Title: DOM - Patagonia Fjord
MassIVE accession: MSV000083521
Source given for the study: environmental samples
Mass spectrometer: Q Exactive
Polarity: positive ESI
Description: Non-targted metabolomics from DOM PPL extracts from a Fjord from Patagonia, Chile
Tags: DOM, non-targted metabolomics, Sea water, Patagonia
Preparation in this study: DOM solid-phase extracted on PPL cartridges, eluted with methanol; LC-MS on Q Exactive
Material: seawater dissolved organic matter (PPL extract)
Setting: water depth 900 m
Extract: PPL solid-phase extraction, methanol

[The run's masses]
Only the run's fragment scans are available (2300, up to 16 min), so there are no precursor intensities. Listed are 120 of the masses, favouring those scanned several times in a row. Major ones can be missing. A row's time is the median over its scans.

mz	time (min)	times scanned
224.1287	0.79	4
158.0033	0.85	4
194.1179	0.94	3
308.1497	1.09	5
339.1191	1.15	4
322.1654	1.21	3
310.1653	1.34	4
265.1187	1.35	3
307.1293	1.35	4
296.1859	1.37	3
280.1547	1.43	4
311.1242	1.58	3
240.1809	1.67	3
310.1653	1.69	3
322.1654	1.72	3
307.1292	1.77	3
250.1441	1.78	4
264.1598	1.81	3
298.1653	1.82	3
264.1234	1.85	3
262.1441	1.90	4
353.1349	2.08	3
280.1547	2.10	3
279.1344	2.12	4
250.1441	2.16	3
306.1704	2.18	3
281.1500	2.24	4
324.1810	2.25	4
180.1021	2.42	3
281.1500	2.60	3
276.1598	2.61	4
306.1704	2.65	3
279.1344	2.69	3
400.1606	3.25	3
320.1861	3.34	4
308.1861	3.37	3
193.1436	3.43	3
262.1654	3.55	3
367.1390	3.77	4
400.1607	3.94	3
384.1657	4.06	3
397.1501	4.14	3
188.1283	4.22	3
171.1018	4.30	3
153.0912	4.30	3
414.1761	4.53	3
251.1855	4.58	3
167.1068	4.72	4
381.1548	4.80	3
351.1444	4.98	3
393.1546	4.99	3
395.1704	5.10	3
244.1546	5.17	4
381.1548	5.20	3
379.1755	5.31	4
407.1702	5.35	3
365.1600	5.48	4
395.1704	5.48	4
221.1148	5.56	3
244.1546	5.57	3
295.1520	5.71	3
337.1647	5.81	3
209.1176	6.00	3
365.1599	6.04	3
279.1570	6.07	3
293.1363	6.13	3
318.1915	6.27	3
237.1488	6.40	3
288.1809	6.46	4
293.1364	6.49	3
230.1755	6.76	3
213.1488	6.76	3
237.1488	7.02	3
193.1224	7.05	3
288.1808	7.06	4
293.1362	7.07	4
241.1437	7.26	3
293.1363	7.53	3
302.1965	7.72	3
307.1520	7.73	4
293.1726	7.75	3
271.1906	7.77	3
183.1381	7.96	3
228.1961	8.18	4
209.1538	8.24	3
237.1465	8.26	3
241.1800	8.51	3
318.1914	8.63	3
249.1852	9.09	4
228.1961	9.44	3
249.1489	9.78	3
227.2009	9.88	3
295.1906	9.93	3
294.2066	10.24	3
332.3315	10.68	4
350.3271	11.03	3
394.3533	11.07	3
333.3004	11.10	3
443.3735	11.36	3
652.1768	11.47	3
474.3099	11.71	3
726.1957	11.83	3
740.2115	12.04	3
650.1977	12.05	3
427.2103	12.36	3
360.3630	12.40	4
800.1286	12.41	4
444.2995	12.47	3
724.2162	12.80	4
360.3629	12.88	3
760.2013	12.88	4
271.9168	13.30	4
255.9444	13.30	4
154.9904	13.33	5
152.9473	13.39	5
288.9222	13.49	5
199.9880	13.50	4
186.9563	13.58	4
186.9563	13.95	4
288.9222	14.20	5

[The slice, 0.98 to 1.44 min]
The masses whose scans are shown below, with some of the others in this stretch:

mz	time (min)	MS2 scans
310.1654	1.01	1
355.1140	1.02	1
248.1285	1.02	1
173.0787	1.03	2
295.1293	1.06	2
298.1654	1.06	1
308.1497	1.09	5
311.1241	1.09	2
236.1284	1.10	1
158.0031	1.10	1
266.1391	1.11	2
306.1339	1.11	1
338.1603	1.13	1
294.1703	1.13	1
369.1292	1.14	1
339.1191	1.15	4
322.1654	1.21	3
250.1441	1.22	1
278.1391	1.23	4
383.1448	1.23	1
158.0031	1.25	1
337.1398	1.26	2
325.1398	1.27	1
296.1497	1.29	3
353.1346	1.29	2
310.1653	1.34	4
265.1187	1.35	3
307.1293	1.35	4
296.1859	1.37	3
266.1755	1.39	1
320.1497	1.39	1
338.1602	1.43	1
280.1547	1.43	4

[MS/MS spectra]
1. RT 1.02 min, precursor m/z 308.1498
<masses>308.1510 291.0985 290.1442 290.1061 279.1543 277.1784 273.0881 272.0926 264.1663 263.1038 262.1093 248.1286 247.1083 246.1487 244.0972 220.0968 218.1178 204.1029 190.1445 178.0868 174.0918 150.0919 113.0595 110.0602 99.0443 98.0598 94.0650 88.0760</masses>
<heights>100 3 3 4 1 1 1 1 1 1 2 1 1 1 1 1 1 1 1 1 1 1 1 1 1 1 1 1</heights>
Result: Best ion formula, uncertain: C16H22NO5+. This spectrum alone may not be enough to confirm it.

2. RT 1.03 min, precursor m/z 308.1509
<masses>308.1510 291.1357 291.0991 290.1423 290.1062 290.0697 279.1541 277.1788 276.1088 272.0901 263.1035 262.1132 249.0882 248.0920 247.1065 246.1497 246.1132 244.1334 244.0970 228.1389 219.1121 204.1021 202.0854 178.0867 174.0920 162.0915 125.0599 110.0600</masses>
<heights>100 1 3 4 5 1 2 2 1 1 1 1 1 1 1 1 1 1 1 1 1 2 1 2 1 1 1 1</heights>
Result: Fragments with one fitting formula: 125.0599 C7H9O2+, 110.0600 C6H8NO+.

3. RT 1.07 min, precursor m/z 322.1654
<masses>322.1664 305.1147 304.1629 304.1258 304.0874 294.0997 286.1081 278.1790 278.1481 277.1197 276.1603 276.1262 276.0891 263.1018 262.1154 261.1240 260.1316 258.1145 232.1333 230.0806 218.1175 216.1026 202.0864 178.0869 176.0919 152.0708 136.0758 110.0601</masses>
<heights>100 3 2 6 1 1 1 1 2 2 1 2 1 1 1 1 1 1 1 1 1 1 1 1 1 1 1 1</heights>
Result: Best ion formula, uncertain: C17H24NO5+. This spectrum alone may not be enough to confirm it.

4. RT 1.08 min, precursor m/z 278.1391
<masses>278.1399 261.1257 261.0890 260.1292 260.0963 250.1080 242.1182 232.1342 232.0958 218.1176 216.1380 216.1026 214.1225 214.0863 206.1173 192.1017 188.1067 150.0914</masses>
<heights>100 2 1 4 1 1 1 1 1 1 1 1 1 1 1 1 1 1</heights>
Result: Ion C15H20NO4+, likely [M+H]+ of C15H19NO4; structure open. Confidence 0.71.
Peak formulas, by exact mass:
  150.0914 C9H12NO+
  188.1067 C12H14NO+ (C3H6O3 lost)
  192.1017 C11H14NO2+ (C4H6O2 lost)
  206.1173 C12H16NO2+ (C3H4O2 lost)
  214.0863 C13H12NO2+
  214.1225 C14H16NO+ (CH2O2 + H2O lost)
  216.1026 C13H14NO2+ (C2H6O2 lost)
  216.1380 C14H18NO+ (CH2O3 lost)
  218.1176 C13H16NO2+ (C2H4O2 lost)
  232.1342 C14H18NO2+ (CH2O2 lost)
  242.1182 C15H16NO2+ (2 H2O lost)
  250.1080 C13H16NO4+ (C2H4 lost)
  260.1292 C15H18NO3+ (H2O lost)
  278.1399 precursor

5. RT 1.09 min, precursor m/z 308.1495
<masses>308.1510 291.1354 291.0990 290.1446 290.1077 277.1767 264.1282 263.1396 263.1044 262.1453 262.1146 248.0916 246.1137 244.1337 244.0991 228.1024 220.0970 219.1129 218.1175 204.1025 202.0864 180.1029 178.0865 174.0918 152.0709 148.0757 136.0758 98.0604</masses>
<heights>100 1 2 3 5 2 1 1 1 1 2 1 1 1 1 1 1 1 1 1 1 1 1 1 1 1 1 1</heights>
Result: Best ion formula, uncertain: C16H22NO5+.

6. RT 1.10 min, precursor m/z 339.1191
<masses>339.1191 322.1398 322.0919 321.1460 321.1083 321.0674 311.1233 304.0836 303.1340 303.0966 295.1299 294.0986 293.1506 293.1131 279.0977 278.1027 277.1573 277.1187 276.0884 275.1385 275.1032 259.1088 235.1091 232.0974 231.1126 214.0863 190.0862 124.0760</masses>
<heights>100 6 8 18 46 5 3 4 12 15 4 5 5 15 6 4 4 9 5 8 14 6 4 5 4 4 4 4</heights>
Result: Ion C15H19N2O7+, likely [M+H]+ of C15H18N2O7; structure open. Confidence 0.86.
Peak formulas, by exact mass:
  124.0760 C7H10NO+
  190.0862 C11H12NO2+
  214.0863 C13H12NO2+
  231.1126 C13H15N2O2+
  232.0974 C13H14NO3+
  275.1032 C14H15N2O4+ (CH2O2 + H2O lost)
  277.1187 C14H17N2O4+ (CH2O3 lost)
  278.1027 C14H16NO5+ (CH3NO2 lost)
  279.0977 C13H15N2O5+ (C2H4O2 lost)
  293.1131 C14H17N2O5+ (CH2O2 lost)
  295.1299 C14H19N2O5+ (CO2 lost)
  311.1233 C14H19N2O6+ (CO lost)
  321.1083 C15H17N2O6+ (H2O lost)
  322.0919 C15H16NO7+ (NH3 lost)
  339.1191 precursor

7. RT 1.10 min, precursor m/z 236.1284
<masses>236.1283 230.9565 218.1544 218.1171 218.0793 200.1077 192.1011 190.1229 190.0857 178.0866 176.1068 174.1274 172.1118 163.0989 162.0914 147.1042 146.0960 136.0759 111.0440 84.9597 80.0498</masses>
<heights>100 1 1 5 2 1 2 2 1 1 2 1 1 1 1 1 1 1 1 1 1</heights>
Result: Ion C13H18NO3+, likely [M+H]+ of C13H17NO3; structure open. Confidence 0.71.
Peak formulas, by exact mass:
  80.0498 C5H6N+
  111.0440 C6H7O2+
  136.0759 C8H10NO+
  146.0960 C10H12N+ (C3H6O3 lost)
  147.1042 C10H13N+•
  162.0914 C10H12NO+ (C3H6O2 lost)
  163.0989 C10H13NO+•
  172.1118 C12H14N+ (CH2O2 + H2O lost)
  174.1274 C12H16N+ (CH2O3 lost)
  176.1068 C11H14NO+ (C2H4O2 lost)
  178.0866 C10H12NO2+ (C3H6O lost)
  190.0857 C11H12NO2+ (C2H6O lost)
  190.1229 C12H16NO+ (CH2O2 lost)
  192.1011 C11H14NO2+ (C2H4O lost)
  200.1077 C13H14NO+ (2 H2O lost)
  218.1171 C13H16NO2+ (H2O lost)
  236.1283 precursor
Ranked candidates for C13H17NO3 [M+H]+:
  Virosine B, O=C1C=C2CC3C(O)CC2(O1)C1CCCCN31, p=16%
  O=C1C=C2CC(O)C3CC2(O1)C1CCCCN31, p=4%
  O=C1C=C2C(O)CC3CC2(O1)C1CCCCN31, p=3%
  something else, p=77%

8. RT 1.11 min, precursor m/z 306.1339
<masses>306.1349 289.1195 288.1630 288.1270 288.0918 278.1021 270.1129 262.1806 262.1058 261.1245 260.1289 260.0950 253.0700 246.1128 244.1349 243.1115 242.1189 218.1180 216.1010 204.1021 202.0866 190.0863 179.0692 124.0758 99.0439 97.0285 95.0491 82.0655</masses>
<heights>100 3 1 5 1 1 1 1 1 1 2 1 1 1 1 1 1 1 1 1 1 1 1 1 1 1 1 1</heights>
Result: Best ion formula, uncertain: C16H20NO5+. Confidence 0.73.
Peak formulas, by exact mass:
  82.0655 C5H8N+
  95.0491 C6H7O+
  97.0285 C5H5O2+
  99.0439 C5H7O2+
  124.0758 C7H10NO+
  190.0863 C11H12NO2+
  202.0866 C12H12NO2+
  204.1021 C12H14NO2+
  216.1010 C13H14NO2+ (C3H6O3 lost)
  218.1180 C13H16NO2+ (C3H4O3 lost)
  246.1128 C14H16NO3+ (C2H4O2 lost)
  260.1289 C15H18NO3+ (CH2O2 lost)
  270.1129 C16H16NO3+ (2 H2O lost)
  278.1021 C14H16NO5+ (C2H4 lost)
  306.1349 precursor

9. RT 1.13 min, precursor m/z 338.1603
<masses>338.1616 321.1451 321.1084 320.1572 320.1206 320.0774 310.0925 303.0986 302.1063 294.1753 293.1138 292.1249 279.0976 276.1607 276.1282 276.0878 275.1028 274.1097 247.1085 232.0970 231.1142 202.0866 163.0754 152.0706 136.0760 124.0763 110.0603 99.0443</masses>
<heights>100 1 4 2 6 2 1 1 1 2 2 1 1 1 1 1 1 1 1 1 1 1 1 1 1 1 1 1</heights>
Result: Fragments with one fitting formula: 152.0706 C8H10NO2+, 136.0760 C8H10NO+, 110.0603 C6H8NO+, 99.0443 C5H7O2+. Commonly read as 136.0760 (tyrosine immonium), though other structures fit.

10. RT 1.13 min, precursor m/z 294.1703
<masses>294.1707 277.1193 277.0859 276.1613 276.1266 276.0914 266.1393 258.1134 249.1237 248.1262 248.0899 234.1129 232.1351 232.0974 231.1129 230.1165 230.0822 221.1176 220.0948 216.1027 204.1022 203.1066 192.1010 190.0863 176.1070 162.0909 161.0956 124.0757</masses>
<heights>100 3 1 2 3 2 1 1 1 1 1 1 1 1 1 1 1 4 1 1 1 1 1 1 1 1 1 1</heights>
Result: Best ion formula, uncertain: C16H24NO4+.

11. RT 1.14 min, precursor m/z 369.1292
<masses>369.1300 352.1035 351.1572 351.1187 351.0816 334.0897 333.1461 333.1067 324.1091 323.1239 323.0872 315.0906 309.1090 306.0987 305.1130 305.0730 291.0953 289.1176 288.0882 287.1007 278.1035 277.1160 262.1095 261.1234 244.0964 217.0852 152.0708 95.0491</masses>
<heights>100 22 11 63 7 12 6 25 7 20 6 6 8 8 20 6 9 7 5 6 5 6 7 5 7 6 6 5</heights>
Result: Losses from the precursor: NH3 to 352.1035, H2O to 351.1187, 2 H2O to 333.1067, CH2O2 + H2O to 305.1130. Fragments with one fitting formula: 152.0708 C8H10NO2+, 95.0491 C6H7O+.

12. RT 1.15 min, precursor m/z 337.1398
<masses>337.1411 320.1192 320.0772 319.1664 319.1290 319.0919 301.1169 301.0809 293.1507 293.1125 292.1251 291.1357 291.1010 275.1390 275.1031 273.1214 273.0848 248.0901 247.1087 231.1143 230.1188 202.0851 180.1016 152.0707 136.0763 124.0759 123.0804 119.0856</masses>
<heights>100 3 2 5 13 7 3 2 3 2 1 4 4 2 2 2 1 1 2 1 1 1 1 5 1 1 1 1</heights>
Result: Best ion formula, uncertain: C16H21N2O6+.

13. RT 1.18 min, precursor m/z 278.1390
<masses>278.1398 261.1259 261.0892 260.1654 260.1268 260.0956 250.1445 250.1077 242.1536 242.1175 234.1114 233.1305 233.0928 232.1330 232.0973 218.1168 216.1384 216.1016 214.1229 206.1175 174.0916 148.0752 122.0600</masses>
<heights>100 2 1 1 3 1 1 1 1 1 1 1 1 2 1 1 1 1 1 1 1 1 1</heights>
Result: Ion C15H20NO4+, likely [M+H]+ of C15H19NO4; structure open. Confidence 0.70.
Peak formulas, by exact mass:
  122.0600 C7H8NO+
  148.0752 C9H10NO+
  174.0916 C11H12NO+
  206.1175 C12H16NO2+ (C3H4O2 lost)
  214.1229 C14H16NO+ (CH2O2 + H2O lost)
  216.1016 C13H14NO2+ (C2H6O2 lost)
  216.1384 C14H18NO+ (CH2O3 lost)
  218.1168 C13H16NO2+ (C2H4O2 lost)
  232.0973 C13H14NO3+ (C2H6O lost)
  232.1330 C14H18NO2+ (CH2O2 lost)
  242.1175 C15H16NO2+ (2 H2O lost)
  250.1077 C13H16NO4+ (C2H4 lost)
  250.1445 C14H20NO3+ (CO lost)
  278.1398 precursor

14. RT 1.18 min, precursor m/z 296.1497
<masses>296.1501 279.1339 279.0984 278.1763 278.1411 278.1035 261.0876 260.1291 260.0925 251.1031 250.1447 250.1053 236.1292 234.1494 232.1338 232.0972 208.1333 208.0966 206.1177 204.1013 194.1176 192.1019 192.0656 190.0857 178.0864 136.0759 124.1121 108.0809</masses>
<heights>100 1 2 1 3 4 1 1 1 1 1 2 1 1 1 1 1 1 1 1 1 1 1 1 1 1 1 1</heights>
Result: Ion formula C15H22NO5+; adduct and structure open. Another ion of the same compound would help confirm this. Confidence 0.98.
Peak formulas, by exact mass:
  108.0809 C7H10N+
  124.1121 C8H14N+
  136.0759 C8H10NO+
  178.0864 C10H12NO2+
  190.0857 C11H12NO2+
  192.0656 C10H10NO3+
  192.1019 C11H14NO2+
  194.1176 C11H16NO2+
  204.1013 C12H14NO2+ (C3H8O3 lost)
  206.1177 C12H16NO2+ (C3H6O3 lost)
  208.0966 C11H14NO3+ (C4H8O2 lost)
  208.1333 C12H18NO2+ (C3H4O3 lost)
  232.0972 C13H14NO3+
  232.1338 C14H18NO2+ (CH2O2 + H2O lost)
  234.1494 C14H20NO2+ (CH2O3 lost)
  250.1447 C14H20NO3+ (CH2O2 lost)
  260.1291 C15H18NO3+ (2 H2O lost)
  296.1501 precursor

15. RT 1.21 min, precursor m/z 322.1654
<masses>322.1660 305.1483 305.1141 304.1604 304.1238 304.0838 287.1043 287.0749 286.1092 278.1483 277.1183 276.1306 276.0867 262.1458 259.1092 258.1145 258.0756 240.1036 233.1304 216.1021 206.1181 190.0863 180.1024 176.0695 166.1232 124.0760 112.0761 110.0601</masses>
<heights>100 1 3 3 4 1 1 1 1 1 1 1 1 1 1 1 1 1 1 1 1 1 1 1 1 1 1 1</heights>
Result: Best ion formula, uncertain: C17H24NO5+. This spectrum alone may not be enough to confirm it.

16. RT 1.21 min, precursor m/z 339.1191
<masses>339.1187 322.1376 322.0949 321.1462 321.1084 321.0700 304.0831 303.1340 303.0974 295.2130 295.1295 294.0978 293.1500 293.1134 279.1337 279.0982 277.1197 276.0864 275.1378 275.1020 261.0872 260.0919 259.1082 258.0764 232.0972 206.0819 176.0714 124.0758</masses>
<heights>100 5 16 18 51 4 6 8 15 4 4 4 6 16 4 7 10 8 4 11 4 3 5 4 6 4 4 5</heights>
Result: Ion C15H19N2O7+, likely [M+H]+ of C15H18N2O7; structure open. Confidence 0.87.
Peak formulas, by exact mass:
  124.0758 C7H10NO+
  176.0714 C10H10NO2+
  206.0819 C11H12NO3+
  232.0972 C13H14NO3+
  258.0764 C14H12NO4+
  259.1082 C14H15N2O3+ (CH4O4 lost)
  260.0919 C14H14NO4+ (CH5NO3 lost)
  261.0872 C13H13N2O4+ (C2H6O3 lost)
  275.1020 C14H15N2O4+ (CH2O2 + H2O lost)
  276.0864 C14H14NO5+ (CH5NO2 lost)
  279.0982 C13H15N2O5+ (C2H4O2 lost)
  293.1134 C14H17N2O5+ (CH2O2 lost)
  294.0978 C14H16NO6+ (CH3NO lost)
  295.1295 C14H19N2O5+ (CO2 lost)
  303.0974 C15H15N2O5+ (2 H2O lost)
  321.1084 C15H17N2O6+ (H2O lost)
  339.1187 precursor

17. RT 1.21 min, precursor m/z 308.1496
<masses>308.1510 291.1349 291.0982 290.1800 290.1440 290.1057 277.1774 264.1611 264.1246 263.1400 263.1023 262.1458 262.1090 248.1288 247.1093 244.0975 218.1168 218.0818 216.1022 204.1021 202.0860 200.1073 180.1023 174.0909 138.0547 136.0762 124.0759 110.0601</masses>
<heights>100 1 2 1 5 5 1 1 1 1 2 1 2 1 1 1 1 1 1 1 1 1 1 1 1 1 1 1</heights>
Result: Best ion formula, uncertain: C16H22NO5+.

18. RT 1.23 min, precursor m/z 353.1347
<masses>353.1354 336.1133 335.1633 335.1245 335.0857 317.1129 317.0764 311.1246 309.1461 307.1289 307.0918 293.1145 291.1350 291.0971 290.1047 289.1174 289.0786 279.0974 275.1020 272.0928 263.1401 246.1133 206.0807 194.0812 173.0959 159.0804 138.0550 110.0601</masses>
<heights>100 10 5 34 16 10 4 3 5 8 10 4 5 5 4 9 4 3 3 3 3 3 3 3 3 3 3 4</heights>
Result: Best ion formula, uncertain: C16H21N2O7+. Confidence 0.85.
Peak formulas, by exact mass:
  110.0601 C6H8NO+
  138.0550 C7H8NO2+
  159.0804 C11H11O+
  173.0959 C12H13O+
  194.0812 C10H12NO3+
  206.0807 C11H12NO3+
  246.1133 C14H16NO3+
  275.1020 C14H15N2O4+ (C2H6O3 lost)
  279.0974 C13H15N2O5+ (C3H6O2 lost)
  289.1174 C15H17N2O4+ (CH2O2 + H2O lost)
  291.0971 C14H15N2O5+ (C2H6O2 lost)
  307.0918 C14H15N2O6+ (C2H6O lost)
  307.1289 C15H19N2O5+ (CH2O2 lost)
  311.1246 C14H19N2O6+ (C2H2O lost)
  317.1129 C16H17N2O5+ (2 H2O lost)
  335.1245 C16H19N2O6+ (H2O lost)
  353.1354 precursor

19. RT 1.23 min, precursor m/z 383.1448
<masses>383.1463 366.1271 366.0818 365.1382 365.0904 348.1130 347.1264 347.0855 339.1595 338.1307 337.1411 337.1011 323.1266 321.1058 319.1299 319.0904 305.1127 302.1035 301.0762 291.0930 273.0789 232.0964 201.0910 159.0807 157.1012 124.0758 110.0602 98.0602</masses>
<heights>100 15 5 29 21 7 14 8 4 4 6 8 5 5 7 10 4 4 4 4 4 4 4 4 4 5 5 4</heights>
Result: Fragments with one fitting formula: 157.1012 C12H13+, 124.0758 C7H10NO+, 110.0602 C6H8NO+, 98.0602 C5H8NO+.

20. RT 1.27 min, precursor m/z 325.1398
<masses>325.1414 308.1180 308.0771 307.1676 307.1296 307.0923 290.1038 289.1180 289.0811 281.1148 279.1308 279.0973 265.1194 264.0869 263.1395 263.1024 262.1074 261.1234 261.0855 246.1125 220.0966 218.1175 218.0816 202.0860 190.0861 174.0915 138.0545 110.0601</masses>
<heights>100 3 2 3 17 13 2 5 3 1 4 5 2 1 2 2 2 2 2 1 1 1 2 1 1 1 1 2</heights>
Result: Ion C15H21N2O6+, likely [M+H]+ of C15H20N2O6; structure open. Confidence 0.77.
Peak formulas, by exact mass:
  110.0601 C6H8NO+
  138.0545 C7H8NO2+
  174.0915 C11H12NO+
  190.0861 C11H12NO2+
  202.0860 C12H12NO2+
  218.0816 C12H12NO3+
  218.1175 C13H16NO2+
  220.0966 C12H14NO3+
  246.1125 C14H16NO3+ (CH5NO3 lost)
  261.1234 C14H17N2O3+ (CH2O2 + H2O lost)
  262.1074 C14H16NO4+ (CH5NO2 lost)
  263.1024 C13H15N2O4+ (C2H6O2 lost)
  263.1395 C14H19N2O3+ (CH2O3 lost)
  264.0869 C13H14NO5+ (C2H7NO lost)
  279.0973 C13H15N2O5+ (C2H6O lost)
  289.1180 C15H17N2O4+ (2 H2O lost)
  307.1296 C15H19N2O5+ (H2O lost)
  325.1414 precursor

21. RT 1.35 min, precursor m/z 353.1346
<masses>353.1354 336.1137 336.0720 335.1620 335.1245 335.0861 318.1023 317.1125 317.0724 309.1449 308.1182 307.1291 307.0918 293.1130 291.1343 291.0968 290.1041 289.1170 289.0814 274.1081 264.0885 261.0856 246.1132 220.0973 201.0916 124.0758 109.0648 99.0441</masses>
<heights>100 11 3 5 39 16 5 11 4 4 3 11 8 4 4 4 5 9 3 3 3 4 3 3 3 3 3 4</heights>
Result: Best ion formula, uncertain: C16H21N2O7+. Confidence 0.60.
Peak formulas, by exact mass:
  99.0441 C5H7O2+
  109.0648 C7H9O+
  124.0758 C7H10NO+
  201.0916 C13H13O2+
  220.0973 C12H14NO3+
  246.1132 C14H16NO3+
  274.1081 C15H16NO4+ (CH5NO3 lost)
  289.0814 C14H13N2O5+
  291.0968 C14H15N2O5+ (C2H6O2 lost)
  291.1343 C15H19N2O4+ (CH2O3 lost)
  293.1130 C14H17N2O5+ (C2H4O2 lost)
  307.0918 C14H15N2O6+ (C2H6O lost)
  307.1291 C15H19N2O5+ (CH2O2 lost)
  309.1449 C15H21N2O5+ (CO2 lost)
  317.1125 C16H17N2O5+ (2 H2O lost)
  335.1245 C16H19N2O6+ (H2O lost)
  353.1354 precursor

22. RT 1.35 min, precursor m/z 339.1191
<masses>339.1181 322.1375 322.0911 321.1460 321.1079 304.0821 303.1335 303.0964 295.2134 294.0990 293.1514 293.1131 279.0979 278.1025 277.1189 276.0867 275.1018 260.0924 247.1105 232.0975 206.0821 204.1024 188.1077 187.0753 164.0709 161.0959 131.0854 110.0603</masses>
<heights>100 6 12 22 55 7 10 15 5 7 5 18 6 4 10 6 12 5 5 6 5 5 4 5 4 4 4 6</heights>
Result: Ion C15H19N2O7+, likely [M+H]+ of C15H18N2O7; structure open. Confidence 0.86.
Peak formulas, by exact mass:
  110.0603 C6H8NO+
  131.0854 C10H11+
  161.0959 C11H13O+
  164.0709 C9H10NO2+
  187.0753 C12H11O2+
  188.1077 C12H14NO+
  204.1024 C12H14NO2+
  206.0821 C11H12NO3+
  232.0975 C13H14NO3+
  260.0924 C14H14NO4+ (CH5NO3 lost)
  275.1018 C14H15N2O4+ (CH2O2 + H2O lost)
  276.0867 C14H14NO5+ (CH5NO2 lost)
  277.1189 C14H17N2O4+ (CH2O3 lost)
  278.1025 C14H16NO5+ (CH3NO2 lost)
  279.0979 C13H15N2O5+ (C2H4O2 lost)
  293.1131 C14H17N2O5+ (CH2O2 lost)
  304.0821 C15H14NO6+ (H2O + NH3 lost)
  321.1079 C15H17N2O6+ (H2O lost)
  339.1181 precursor

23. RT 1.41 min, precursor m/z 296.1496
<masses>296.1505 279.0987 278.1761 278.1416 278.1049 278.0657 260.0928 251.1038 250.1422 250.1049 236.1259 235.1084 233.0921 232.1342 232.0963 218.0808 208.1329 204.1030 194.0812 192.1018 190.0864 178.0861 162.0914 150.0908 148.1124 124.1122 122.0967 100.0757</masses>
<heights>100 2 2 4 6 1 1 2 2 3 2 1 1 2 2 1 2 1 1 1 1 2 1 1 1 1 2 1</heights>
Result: Ion formula C15H22NO5+; adduct and structure open. Another ion of the same compound would help confirm this.

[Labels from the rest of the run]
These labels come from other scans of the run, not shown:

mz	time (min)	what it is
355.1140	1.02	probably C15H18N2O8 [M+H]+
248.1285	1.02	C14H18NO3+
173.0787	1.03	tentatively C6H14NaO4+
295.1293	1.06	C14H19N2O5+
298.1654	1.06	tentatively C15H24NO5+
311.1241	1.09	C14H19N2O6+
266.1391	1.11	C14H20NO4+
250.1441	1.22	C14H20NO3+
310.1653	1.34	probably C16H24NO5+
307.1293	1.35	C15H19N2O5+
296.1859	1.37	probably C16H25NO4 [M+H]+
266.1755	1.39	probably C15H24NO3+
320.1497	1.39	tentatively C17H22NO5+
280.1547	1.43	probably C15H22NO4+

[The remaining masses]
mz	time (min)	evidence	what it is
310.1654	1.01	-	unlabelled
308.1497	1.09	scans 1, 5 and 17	tentatively C16H22NO5+
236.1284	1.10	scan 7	probably C13H17NO3 [M+H]+
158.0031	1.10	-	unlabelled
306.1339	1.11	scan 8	tentatively C16H20NO5+
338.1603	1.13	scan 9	unlabelled
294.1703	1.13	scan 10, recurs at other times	tentatively C16H24NO4+ (perhaps background, or a peak's tail)
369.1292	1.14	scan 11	unlabelled
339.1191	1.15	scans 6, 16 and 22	probably C15H18N2O7 [M+H]+
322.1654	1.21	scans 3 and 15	tentatively C17H24NO5+
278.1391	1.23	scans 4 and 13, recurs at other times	probably C15H19NO4 [M+H]+ (perhaps background, or a peak's tail)
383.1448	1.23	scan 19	unlabelled
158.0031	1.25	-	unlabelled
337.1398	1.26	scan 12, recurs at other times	tentatively C16H21N2O6+ (perhaps background, or a peak's tail)
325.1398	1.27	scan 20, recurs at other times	probably C15H20N2O6 [M+H]+ (perhaps background, or a peak's tail)
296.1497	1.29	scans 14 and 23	probably C15H22NO5+
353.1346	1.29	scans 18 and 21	tentatively C16H21N2O7+
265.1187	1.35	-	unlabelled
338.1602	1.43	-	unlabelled